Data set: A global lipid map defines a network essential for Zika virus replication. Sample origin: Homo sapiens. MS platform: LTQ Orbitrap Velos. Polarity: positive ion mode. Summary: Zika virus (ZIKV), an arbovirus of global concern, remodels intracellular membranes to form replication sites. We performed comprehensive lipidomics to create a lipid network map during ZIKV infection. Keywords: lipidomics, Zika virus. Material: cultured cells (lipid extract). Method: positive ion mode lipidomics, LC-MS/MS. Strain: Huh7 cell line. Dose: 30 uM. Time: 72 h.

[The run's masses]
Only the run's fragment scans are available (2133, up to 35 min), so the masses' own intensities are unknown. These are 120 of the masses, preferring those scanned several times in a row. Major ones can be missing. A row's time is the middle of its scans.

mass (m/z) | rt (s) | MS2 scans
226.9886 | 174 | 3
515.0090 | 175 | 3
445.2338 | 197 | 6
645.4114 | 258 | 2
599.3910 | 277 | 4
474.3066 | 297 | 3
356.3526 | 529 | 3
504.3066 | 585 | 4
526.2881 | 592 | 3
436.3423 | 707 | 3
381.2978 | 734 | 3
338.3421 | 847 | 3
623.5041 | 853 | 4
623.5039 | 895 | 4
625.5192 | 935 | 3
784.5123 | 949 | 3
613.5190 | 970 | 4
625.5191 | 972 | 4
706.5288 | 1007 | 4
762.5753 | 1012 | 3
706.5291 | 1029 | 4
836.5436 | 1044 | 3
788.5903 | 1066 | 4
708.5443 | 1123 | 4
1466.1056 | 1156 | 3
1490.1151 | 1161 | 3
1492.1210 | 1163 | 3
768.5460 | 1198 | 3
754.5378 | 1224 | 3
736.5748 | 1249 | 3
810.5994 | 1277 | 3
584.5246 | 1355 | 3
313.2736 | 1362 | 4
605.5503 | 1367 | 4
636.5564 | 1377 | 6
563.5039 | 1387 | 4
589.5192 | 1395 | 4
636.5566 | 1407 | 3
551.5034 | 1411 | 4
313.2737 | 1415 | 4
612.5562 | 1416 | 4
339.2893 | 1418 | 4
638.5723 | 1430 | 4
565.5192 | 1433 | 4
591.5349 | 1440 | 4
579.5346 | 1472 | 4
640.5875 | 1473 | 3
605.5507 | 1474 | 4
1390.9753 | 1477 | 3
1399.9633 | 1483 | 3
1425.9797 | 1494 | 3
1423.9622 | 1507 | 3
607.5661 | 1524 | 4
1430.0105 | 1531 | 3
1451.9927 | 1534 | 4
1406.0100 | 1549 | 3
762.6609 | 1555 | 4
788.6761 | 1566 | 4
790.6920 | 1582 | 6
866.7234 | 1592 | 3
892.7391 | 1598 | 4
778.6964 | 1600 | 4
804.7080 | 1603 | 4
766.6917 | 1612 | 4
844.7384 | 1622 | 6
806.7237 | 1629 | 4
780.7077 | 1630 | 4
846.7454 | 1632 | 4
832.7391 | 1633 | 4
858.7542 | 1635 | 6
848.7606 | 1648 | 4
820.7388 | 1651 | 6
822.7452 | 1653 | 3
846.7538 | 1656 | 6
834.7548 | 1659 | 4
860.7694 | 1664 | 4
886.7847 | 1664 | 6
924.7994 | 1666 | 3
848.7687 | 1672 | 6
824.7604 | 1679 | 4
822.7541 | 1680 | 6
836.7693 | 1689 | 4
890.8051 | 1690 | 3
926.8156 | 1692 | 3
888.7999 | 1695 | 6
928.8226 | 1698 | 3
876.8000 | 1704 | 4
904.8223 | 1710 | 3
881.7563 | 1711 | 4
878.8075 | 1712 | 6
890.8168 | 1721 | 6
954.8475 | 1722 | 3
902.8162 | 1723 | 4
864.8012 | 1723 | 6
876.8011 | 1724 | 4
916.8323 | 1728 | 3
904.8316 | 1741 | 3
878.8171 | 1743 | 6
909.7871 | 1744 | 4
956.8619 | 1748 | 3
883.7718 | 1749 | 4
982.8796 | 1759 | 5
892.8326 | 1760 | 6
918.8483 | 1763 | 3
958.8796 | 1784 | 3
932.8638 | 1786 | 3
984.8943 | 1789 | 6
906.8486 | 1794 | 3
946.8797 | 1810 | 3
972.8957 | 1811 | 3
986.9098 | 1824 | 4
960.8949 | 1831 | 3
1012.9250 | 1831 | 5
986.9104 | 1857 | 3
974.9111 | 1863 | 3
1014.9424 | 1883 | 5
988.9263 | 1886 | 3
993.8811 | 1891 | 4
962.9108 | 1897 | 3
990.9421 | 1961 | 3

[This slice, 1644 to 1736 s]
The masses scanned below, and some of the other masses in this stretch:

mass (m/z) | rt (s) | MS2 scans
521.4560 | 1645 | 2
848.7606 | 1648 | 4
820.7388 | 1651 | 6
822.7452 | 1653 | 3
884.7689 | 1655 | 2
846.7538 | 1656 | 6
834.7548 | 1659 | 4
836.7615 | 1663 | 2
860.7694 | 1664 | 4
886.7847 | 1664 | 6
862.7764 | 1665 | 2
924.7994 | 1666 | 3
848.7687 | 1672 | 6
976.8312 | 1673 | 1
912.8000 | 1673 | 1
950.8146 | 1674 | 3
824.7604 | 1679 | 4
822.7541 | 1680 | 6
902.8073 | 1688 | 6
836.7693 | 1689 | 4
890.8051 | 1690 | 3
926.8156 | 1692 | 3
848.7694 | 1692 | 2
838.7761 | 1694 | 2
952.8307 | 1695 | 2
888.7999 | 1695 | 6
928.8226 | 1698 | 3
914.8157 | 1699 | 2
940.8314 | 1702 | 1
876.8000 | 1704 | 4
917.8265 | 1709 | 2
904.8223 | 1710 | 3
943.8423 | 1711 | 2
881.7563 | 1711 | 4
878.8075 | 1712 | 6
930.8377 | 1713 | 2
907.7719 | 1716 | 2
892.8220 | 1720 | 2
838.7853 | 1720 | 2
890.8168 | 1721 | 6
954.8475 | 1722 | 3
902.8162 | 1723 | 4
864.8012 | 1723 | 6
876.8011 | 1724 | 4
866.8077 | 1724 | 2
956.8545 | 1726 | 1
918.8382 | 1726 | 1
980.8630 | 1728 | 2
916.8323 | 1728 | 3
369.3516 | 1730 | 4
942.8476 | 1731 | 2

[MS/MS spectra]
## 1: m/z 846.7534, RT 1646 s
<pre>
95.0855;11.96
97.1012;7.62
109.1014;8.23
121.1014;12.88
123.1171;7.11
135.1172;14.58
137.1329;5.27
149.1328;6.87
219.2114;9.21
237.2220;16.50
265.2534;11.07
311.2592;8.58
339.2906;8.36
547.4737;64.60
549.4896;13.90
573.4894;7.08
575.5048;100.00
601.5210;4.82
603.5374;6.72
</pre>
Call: Lipid: TG 50:3 (C53H96O6, [M+NH4]+). Only the total of carbons and double bonds is known.
Peaks: 95.0855 C7H11+ | 97.1012 C7H13+ | 109.1014 C8H13+ | 121.1014 C9H13+ | 123.1171 C9H15+ | 135.1172 C10H15+ | 137.1329 C10H17+ | 149.1328 C11H17+ | 219.2114 C16H27+ | 237.2220 C16H29O+ | 265.2534 C18H33O+ | 311.2592 C19H35O3+ | 339.2906 C21H39O3+ | 547.4737 C35H63O4+ | 549.4896 C35H65O4+ | 573.4894 C37H65O4+ | 575.5048 C37H67O4+ | 601.5210 C39H69O4+ | 603.5374 C39H71O4+

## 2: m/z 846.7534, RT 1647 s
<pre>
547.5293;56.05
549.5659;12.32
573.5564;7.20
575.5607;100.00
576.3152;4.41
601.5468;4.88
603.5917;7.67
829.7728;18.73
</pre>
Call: The ion is C53H100NO6+. A better scan would help confirm this.

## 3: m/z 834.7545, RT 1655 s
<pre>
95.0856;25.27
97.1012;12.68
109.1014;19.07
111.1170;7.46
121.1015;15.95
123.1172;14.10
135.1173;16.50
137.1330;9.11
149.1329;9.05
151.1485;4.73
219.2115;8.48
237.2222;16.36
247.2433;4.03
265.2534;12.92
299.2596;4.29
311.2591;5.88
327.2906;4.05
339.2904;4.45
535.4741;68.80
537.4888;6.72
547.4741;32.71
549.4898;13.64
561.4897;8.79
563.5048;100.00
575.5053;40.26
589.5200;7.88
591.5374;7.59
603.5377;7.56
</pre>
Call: triacylglycerol; TG 49:2; C52H96O6; [M+NH4]+.
Peaks: 95.0856 C7H11+ | 97.1012 C7H13+ | 109.1014 C8H13+ | 111.1170 C8H15+ | 121.1015 C9H13+ | 123.1172 C9H15+ | 135.1173 C10H15+ | 137.1330 C10H17+ | 149.1329 C11H17+ | 151.1485 C11H19+ | 219.2115 C16H27+ | 237.2222 C16H29O+ | 247.2433 C18H31+ | 265.2534 C18H33O+ | 299.2596 C18H35O3+ | 311.2591 C19H35O3+ | 327.2906 C20H39O3+ | 339.2904 C21H39O3+ | 535.4741 C34H63O4+ | 537.4888 C34H65O4+ | 547.4741 C35H63O4+ | 549.4898 C35H65O4+ | 561.4897 C36H65O4+ | 563.5048 C36H67O4+ | 575.5053 C37H67O4+ | 589.5200 C38H69O4+ | 591.5374 C38H71O4+ | 603.5377 C39H71O4+

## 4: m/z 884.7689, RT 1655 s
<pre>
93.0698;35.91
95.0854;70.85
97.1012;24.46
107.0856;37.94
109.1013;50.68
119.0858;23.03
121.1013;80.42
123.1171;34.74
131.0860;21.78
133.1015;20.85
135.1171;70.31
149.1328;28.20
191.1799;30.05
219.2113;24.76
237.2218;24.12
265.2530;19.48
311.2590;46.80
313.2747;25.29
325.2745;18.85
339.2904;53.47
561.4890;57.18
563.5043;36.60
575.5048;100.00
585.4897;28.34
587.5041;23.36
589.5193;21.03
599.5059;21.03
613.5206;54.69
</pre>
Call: [M+NH4]+ of TG 53:5, C56H98O6 (rule-based lipid annotation).
Peaks: 93.0698 C7H9+ | 95.0854 C7H11+ | 97.1012 C7H13+ | 107.0856 C8H11+ | 109.1013 C8H13+ | 119.0858 C9H11+ | 121.1013 C9H13+ | 123.1171 C9H15+ | 131.0860 C10H11+ | 133.1015 C10H13+ | 135.1171 C10H15+ | 149.1328 C11H17+ | 191.1799 C14H23+ | 219.2113 C16H27+ | 237.2218 C16H29O+ | 265.2530 C18H33O+ | 311.2590 C19H35O3+ | 313.2747 C19H37O3+ | 325.2745 C20H37O3+ | 339.2904 C21H39O3+ | 561.4890 C36H65O4+ | 563.5043 C36H67O4+ | 575.5048 C37H67O4+ | 585.4897 C38H65O4+ | 587.5041 C38H67O4+ | 589.5193 C38H69O4+ | 599.5059 C39H67O4+ | 613.5206 C40H69O4+

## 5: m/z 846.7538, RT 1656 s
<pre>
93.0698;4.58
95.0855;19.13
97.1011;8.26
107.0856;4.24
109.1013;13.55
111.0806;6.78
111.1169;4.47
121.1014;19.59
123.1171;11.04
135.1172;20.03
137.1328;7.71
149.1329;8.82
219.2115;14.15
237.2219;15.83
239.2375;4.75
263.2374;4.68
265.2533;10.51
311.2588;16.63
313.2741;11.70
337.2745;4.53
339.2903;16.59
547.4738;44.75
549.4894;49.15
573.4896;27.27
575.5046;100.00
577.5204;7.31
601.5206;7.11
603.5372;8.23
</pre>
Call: Lipid: TG 50:3 (C53H96O6, [M+NH4]+).
Peaks: 93.0698 C7H9+ | 95.0855 C7H11+ | 97.1011 C7H13+ | 107.0856 C8H11+ | 109.1013 C8H13+ | 111.0806 C7H11O+ | 111.1169 C8H15+ | 121.1014 C9H13+ | 123.1171 C9H15+ | 135.1172 C10H15+ | 137.1328 C10H17+ | 149.1329 C11H17+ | 219.2115 C16H27+ | 237.2219 C16H29O+ | 239.2375 C16H31O+ | 263.2374 C18H31O+ | 265.2533 C18H33O+ | 311.2588 C19H35O3+ | 313.2741 C19H37O3+ | 337.2745 C21H37O3+ | 339.2903 C21H39O3+ | 547.4738 C35H63O4+ | 549.4894 C35H65O4+ | 573.4896 C37H65O4+ | 575.5046 C37H67O4+ | 577.5204 C37H69O4+ | 601.5206 C39H69O4+ | 603.5372 C39H71O4+

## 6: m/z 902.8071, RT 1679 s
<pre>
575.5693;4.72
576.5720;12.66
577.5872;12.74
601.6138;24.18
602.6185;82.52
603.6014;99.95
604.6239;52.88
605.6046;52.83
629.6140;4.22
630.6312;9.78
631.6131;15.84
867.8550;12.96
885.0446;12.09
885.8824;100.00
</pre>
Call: Best ion formula, uncertain: C57H106NO6+. The selected precursor is its M+2 isotope peak.

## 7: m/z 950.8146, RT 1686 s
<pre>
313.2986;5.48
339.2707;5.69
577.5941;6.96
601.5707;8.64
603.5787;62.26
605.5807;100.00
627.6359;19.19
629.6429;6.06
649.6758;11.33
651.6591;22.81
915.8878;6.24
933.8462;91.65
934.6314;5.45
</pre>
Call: Best ion formula, uncertain: C61H108NO6+. Much of the strong signal is not assigned to this ion.

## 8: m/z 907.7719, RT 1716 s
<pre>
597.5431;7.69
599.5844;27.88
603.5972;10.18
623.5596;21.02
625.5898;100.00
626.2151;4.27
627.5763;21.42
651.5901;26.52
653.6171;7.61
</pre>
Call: Best ion formula, uncertain: C57H104NaO6+. Confidence 0.56.

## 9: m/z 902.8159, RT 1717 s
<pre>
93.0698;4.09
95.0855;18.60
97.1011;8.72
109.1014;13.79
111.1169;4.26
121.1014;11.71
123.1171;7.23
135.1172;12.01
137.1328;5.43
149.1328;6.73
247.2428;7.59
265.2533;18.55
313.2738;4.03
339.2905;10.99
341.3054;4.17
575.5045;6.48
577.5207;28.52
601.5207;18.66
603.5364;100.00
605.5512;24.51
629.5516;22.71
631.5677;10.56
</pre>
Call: Lipid: TG 54:3 (C57H104O6, [M+NH4]+).
Peaks: 93.0698 C7H9+ | 95.0855 C7H11+ | 97.1011 C7H13+ | 109.1014 C8H13+ | 111.1169 C8H15+ | 121.1014 C9H13+ | 123.1171 C9H15+ | 135.1172 C10H15+ | 137.1328 C10H17+ | 149.1328 C11H17+ | 247.2428 C18H31+ | 265.2533 C18H33O+ | 313.2738 C19H37O3+ | 339.2905 C21H39O3+ | 341.3054 C21H41O3+ | 575.5045 C37H67O4+ | 577.5207 C37H69O4+ | 601.5207 C39H69O4+ | 603.5364 C39H71O4+ | 605.5512 C39H73O4+ | 629.5516 C41H73O4+ | 631.5677 C41H75O4+

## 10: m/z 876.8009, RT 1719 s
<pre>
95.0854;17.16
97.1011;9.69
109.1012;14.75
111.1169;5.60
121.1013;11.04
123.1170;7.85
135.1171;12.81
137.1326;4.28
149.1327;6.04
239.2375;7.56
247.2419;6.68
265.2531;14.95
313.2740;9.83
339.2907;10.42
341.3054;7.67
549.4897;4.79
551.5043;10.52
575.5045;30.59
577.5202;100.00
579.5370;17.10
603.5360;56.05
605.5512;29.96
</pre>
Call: Lipid: TG 52:2 (C55H102O6, [M+NH4]+). Only the total of carbons and double bonds is known.
Peaks: 95.0854 C7H11+ | 97.1011 C7H13+ | 109.1012 C8H13+ | 111.1169 C8H15+ | 121.1013 C9H13+ | 123.1170 C9H15+ | 135.1171 C10H15+ | 137.1326 C10H17+ | 149.1327 C11H17+ | 239.2375 C16H31O+ | 247.2419 C18H31+ | 265.2531 C18H33O+ | 313.2740 C19H37O3+ | 339.2907 C21H39O3+ | 341.3054 C21H41O3+ | 549.4897 C35H65O4+ | 551.5043 C35H67O4+ | 575.5045 C37H67O4+ | 577.5202 C37H69O4+ | 579.5370 C37H71O4+ | 603.5360 C39H71O4+ | 605.5512 C39H73O4+

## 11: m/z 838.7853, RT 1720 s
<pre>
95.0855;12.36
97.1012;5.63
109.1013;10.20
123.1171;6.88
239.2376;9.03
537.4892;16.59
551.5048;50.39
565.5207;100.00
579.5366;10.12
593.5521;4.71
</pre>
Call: triacylglycerol; TG 49:0; C52H100O6; [M+NH4]+.
Peaks: 95.0855 C7H11+ | 97.1012 C7H13+ | 109.1013 C8H13+ | 123.1171 C9H15+ | 239.2376 C16H31O+ | 537.4892 C34H65O4+ | 551.5048 C35H67O4+ | 565.5207 C36H69O4+ | 579.5366 C37H71O4+ | 593.5521 C38H73O4+

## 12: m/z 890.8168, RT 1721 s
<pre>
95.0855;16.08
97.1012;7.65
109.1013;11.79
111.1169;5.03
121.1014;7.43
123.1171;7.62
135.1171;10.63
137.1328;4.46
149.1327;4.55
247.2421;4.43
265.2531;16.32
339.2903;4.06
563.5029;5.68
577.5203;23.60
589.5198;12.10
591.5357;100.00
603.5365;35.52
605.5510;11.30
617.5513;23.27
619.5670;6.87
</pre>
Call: [M+NH4]+ of TG 53:2, C56H104O6 (rule-based lipid annotation). Only the total of carbons and double bonds is known.
Peaks: 95.0855 C7H11+ | 97.1012 C7H13+ | 109.1013 C8H13+ | 111.1169 C8H15+ | 121.1014 C9H13+ | 123.1171 C9H15+ | 135.1171 C10H15+ | 137.1328 C10H17+ | 149.1327 C11H17+ | 247.2421 C18H31+ | 265.2531 C18H33O+ | 339.2903 C21H39O3+ | 563.5029 C36H67O4+ | 577.5203 C37H69O4+ | 589.5198 C38H69O4+ | 591.5357 C38H71O4+ | 603.5365 C39H71O4+ | 605.5510 C39H73O4+ | 617.5513 C40H73O4+ | 619.5670 C40H75O4+

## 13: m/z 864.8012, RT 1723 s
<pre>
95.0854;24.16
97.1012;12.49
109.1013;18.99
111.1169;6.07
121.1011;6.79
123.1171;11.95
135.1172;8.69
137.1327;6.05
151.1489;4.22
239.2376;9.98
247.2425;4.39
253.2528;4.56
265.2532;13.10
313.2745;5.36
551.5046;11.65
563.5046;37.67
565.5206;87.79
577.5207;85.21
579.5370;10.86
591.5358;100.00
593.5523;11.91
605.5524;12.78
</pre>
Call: [M+NH4]+ of TG 51:1, C54H102O6 (rule-based lipid annotation).
Peaks: 95.0854 C7H11+ | 97.1012 C7H13+ | 109.1013 C8H13+ | 111.1169 C8H15+ | 121.1011 C9H13+ | 123.1171 C9H15+ | 135.1172 C10H15+ | 137.1327 C10H17+ | 151.1489 C11H19+ | 239.2376 C16H31O+ | 247.2425 C18H31+ | 253.2528 C17H33O+ | 265.2532 C18H33O+ | 313.2745 C19H37O3+ | 551.5046 C35H67O4+ | 563.5046 C36H67O4+ | 565.5206 C36H69O4+ | 577.5207 C37H69O4+ | 579.5370 C37H71O4+ | 591.5358 C38H71O4+ | 593.5523 C38H73O4+ | 605.5524 C39H73O4+

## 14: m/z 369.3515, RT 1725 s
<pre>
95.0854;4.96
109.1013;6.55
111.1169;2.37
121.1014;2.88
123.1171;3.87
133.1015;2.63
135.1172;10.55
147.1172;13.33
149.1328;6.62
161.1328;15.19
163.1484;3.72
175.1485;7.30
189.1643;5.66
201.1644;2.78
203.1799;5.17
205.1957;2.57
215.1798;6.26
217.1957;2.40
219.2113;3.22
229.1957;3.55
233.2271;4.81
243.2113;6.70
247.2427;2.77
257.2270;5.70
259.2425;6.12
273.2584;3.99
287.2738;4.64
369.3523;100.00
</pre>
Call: The ion is C27H45+. Confidence 1.00.
Peaks: 95.0854 C7H11+ | 109.1013 C8H13+ | 111.1169 C8H15+ | 121.1014 C9H13+ | 123.1171 C9H15+ | 133.1015 C10H13+ | 135.1172 C10H15+ | 147.1172 C11H15+ | 149.1328 C11H17+ | 161.1328 C12H17+ | 163.1484 C12H19+ | 175.1485 C13H19+ (C14H26 lost) | 189.1643 C14H21+ (C13H24 lost) | 201.1644 C15H21+ (C12H24 lost) | 203.1799 C15H23+ (C12H22 lost) | 205.1957 C15H25+ (C12H20 lost) | 215.1798 C16H23+ (C11H22 lost) | 217.1957 C16H25+ (C11H20 lost) | 219.2113 C16H27+ (C11H18 lost) | 229.1957 C17H25+ (C10H20 lost) | 233.2271 C17H29+ (C10H16 lost) | 243.2113 C18H27+ (C9H18 lost) | 247.2427 C18H31+ (C9H14 lost) | 257.2270 C19H29+ (C8H16 lost) | 259.2425 C19H31+ (C8H14 lost) | 273.2584 C20H33+ (C7H12 lost) | 287.2738 C21H35+ (C6H10 lost) | 369.3523 precursor

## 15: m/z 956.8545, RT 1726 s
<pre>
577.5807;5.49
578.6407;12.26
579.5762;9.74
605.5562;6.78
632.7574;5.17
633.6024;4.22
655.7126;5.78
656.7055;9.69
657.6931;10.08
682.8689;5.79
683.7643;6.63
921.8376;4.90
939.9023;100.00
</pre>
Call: Best ion formula, uncertain: C61H112NO6+. The selected precursor is its M+2 isotope peak.

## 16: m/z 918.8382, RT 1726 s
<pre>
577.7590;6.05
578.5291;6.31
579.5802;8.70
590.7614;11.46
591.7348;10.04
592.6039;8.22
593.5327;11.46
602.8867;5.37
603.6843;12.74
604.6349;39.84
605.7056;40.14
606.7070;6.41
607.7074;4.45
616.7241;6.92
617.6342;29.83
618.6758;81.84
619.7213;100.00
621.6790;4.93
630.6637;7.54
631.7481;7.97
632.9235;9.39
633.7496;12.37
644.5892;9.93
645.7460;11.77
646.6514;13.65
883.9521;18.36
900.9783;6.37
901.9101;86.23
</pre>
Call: Best ion formula, uncertain: C58H110NO6+. The selected precursor is its M+2 isotope peak.

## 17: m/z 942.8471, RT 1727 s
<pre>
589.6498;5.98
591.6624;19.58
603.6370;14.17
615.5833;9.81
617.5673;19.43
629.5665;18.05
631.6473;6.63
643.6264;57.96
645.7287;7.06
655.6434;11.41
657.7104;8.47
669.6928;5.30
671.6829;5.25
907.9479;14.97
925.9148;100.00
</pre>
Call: Best ion formula, uncertain: C60H112NO6+.

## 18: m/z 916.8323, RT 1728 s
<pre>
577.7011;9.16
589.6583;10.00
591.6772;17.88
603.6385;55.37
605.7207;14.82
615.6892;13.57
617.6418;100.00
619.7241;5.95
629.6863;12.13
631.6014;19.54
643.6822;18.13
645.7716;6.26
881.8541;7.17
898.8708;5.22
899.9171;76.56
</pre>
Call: Best ion formula, uncertain: C58H110NO6+.

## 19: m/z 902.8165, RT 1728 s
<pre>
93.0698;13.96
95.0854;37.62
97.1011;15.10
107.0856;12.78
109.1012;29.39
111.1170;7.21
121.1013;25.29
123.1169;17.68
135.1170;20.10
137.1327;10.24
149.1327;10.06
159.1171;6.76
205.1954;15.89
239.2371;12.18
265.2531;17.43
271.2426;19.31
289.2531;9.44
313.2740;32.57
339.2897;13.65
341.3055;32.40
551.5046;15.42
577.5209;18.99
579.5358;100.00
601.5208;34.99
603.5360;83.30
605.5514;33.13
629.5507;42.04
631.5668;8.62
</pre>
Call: Lipid: TG 54:3 (C57H104O6, [M+NH4]+).
Peaks: 93.0698 C7H9+ | 95.0854 C7H11+ | 97.1011 C7H13+ | 107.0856 C8H11+ | 109.1012 C8H13+ | 111.1170 C8H15+ | 121.1013 C9H13+ | 123.1169 C9H15+ | 135.1170 C10H15+ | 137.1327 C10H17+ | 149.1327 C11H17+ | 159.1171 C12H15+ | 205.1954 C15H25+ | 239.2371 C16H31O+ | 265.2531 C18H33O+ | 271.2426 C20H31+ | 289.2531 C20H33O+ | 313.2740 C19H37O3+ | 339.2897 C21H39O3+ | 341.3055 C21H41O3+ | 551.5046 C35H67O4+ | 577.5209 C37H69O4+ | 579.5358 C37H71O4+ | 601.5208 C39H69O4+ | 603.5360 C39H71O4+ | 605.5514 C39H73O4+ | 629.5507 C41H73O4+ | 631.5668 C41H75O4+

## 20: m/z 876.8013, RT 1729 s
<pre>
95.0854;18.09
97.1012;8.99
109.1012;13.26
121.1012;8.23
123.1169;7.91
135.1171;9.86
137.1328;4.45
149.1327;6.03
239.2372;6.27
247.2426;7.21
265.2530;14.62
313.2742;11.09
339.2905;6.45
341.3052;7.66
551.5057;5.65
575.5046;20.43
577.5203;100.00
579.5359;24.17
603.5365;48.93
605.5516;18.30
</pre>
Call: [M+NH4]+ of TG 52:2, C55H102O6 (rule-based lipid annotation).
Peaks: 95.0854 C7H11+ | 97.1012 C7H13+ | 109.1012 C8H13+ | 121.1012 C9H13+ | 123.1169 C9H15+ | 135.1171 C10H15+ | 137.1328 C10H17+ | 149.1327 C11H17+ | 239.2372 C16H31O+ | 247.2426 C18H31+ | 265.2530 C18H33O+ | 313.2742 C19H37O3+ | 339.2905 C21H39O3+ | 341.3052 C21H41O3+ | 551.5057 C35H67O4+ | 575.5046 C37H67O4+ | 577.5203 C37H69O4+ | 579.5359 C37H71O4+ | 603.5365 C39H71O4+ | 605.5516 C39H73O4+

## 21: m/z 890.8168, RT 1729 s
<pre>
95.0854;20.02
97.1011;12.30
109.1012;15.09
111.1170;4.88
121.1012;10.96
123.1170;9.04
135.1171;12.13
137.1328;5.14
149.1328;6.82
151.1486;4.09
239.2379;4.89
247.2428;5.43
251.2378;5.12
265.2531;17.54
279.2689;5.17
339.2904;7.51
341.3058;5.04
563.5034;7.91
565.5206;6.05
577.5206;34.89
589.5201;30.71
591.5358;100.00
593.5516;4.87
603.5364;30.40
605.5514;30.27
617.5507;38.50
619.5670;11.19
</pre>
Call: Lipid: TG 53:2 (C56H104O6, [M+NH4]+).
Peaks: 95.0854 C7H11+ | 97.1011 C7H13+ | 109.1012 C8H13+ | 111.1170 C8H15+ | 121.1012 C9H13+ | 123.1170 C9H15+ | 135.1171 C10H15+ | 137.1328 C10H17+ | 149.1328 C11H17+ | 151.1486 C11H19+ | 239.2379 C16H31O+ | 247.2428 C18H31+ | 251.2378 C17H31O+ | 265.2531 C18H33O+ | 279.2689 C19H35O+ | 339.2904 C21H39O3+ | 341.3058 C21H41O3+ | 563.5034 C36H67O4+ | 565.5206 C36H69O4+ | 577.5206 C37H69O4+ | 589.5201 C38H69O4+ | 591.5358 C38H71O4+ | 593.5516 C38H73O4+ | 603.5364 C39H71O4+ | 605.5514 C39H73O4+ | 617.5507 C40H73O4+ | 619.5670 C40H75O4+

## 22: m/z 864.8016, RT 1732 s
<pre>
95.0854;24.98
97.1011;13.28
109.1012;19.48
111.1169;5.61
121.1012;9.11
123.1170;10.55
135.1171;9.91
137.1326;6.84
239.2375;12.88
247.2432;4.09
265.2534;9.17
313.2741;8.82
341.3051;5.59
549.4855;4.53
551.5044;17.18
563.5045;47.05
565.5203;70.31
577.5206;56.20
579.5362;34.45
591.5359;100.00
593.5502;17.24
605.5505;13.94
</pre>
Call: [M+NH4]+ of TG 51:1, C54H102O6 (rule-based lipid annotation).
Peaks: 95.0854 C7H11+ | 97.1011 C7H13+ | 109.1012 C8H13+ | 111.1169 C8H15+ | 121.1012 C9H13+ | 123.1170 C9H15+ | 135.1171 C10H15+ | 137.1326 C10H17+ | 239.2375 C16H31O+ | 247.2432 C18H31+ | 265.2534 C18H33O+ | 313.2741 C19H37O3+ | 341.3051 C21H41O3+ | 551.5044 C35H67O4+ | 563.5045 C36H67O4+ | 565.5203 C36H69O4+ | 577.5206 C37H69O4+ | 579.5362 C37H71O4+ | 591.5359 C38H71O4+ | 593.5502 C38H73O4+ | 605.5505 C39H73O4+

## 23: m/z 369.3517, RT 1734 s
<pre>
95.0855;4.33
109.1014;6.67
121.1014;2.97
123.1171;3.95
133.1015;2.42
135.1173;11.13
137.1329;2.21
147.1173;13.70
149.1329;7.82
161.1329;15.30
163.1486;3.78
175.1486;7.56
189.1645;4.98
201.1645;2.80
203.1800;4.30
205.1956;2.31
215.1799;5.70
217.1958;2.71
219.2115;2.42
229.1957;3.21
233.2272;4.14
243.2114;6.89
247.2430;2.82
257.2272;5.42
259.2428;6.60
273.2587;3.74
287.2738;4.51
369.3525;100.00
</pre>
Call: The ion is C27H45+. Confidence 1.00. Class: Steroids and steroid derivatives.
Peaks: 95.0855 C7H11+ | 109.1014 C8H13+ | 121.1014 C9H13+ | 123.1171 C9H15+ | 133.1015 C10H13+ | 135.1173 C10H15+ | 137.1329 C10H17+ | 147.1173 C11H15+ | 149.1329 C11H17+ | 161.1329 C12H17+ | 163.1486 C12H19+ | 175.1486 C13H19+ (C14H26 lost) | 189.1645 C14H21+ (C13H24 lost) | 201.1645 C15H21+ (C12H24 lost) | 203.1800 C15H23+ (C12H22 lost) | 205.1956 C15H25+ (C12H20 lost) | 215.1799 C16H23+ (C11H22 lost) | 217.1958 C16H25+ (C11H20 lost) | 219.2115 C16H27+ (C11H18 lost) | 229.1957 C17H25+ (C10H20 lost) | 233.2272 C17H29+ (C10H16 lost) | 243.2114 C18H27+ (C9H18 lost) | 247.2430 C18H31+ (C9H14 lost) | 257.2272 C19H29+ (C8H16 lost) | 259.2428 C19H31+ (C8H14 lost) | 273.2587 C20H33+ (C7H12 lost) | 287.2738 C21H35+ (C6H10 lost) | 369.3525 precursor

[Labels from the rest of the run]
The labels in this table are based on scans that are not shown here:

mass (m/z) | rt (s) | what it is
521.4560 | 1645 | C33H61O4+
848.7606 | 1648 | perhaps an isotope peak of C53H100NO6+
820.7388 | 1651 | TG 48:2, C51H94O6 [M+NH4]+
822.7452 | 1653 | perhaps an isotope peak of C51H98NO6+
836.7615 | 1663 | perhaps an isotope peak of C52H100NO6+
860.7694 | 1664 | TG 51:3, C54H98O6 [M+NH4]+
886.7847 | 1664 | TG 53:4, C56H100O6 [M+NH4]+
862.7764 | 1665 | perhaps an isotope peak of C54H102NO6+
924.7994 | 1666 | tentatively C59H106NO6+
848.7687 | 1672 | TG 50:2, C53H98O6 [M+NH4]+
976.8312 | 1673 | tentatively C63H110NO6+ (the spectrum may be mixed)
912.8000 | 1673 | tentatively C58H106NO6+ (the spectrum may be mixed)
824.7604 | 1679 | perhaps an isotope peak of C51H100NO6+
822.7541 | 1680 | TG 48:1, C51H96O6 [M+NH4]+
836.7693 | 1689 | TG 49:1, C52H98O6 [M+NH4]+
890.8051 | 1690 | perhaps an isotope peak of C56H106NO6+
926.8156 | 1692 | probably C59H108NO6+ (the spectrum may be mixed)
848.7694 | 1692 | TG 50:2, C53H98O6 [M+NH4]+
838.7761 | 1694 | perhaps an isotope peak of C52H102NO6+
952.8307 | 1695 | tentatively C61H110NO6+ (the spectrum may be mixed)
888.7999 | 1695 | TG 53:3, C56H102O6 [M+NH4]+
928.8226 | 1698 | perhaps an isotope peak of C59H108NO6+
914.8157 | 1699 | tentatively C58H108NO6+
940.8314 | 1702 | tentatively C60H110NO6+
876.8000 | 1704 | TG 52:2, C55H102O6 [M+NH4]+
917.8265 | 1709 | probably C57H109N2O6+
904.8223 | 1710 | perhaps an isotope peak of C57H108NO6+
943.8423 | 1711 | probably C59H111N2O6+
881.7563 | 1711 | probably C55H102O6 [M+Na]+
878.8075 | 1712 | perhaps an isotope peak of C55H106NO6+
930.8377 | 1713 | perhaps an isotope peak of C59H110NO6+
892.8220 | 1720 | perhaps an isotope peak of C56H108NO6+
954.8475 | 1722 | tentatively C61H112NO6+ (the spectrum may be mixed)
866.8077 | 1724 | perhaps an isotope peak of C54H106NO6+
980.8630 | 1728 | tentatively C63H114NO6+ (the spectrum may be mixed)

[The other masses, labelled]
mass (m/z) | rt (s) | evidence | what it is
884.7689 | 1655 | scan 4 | TG 53:5, C56H98O6 [M+NH4]+
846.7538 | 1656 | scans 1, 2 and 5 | TG 50:3, C53H96O6 [M+NH4]+
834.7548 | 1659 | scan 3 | TG 49:2, C52H96O6 [M+NH4]+
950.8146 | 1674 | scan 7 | tentatively C61H108NO6+ (the spectrum may be mixed)
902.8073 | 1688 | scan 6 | perhaps an isotope peak of C57H106NO6+
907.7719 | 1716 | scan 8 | tentatively C57H104NaO6+
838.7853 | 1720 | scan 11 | TG 49:0, C52H100O6 [M+NH4]+
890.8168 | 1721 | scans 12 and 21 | TG 53:2, C56H104O6 [M+NH4]+
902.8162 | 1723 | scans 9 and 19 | TG 54:3, C57H104O6 [M+NH4]+
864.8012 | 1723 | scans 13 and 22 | TG 51:1, C54H102O6 [M+NH4]+
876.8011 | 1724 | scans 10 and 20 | TG 52:2, C55H102O6 [M+NH4]+
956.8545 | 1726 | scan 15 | perhaps an isotope peak of C61H112NO6+
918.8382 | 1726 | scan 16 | perhaps an isotope peak of C58H110NO6+
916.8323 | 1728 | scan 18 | tentatively C58H110NO6+
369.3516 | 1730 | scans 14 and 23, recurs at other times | C27H45+ (perhaps background, or a peak's tail)
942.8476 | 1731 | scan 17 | tentatively C60H112NO6+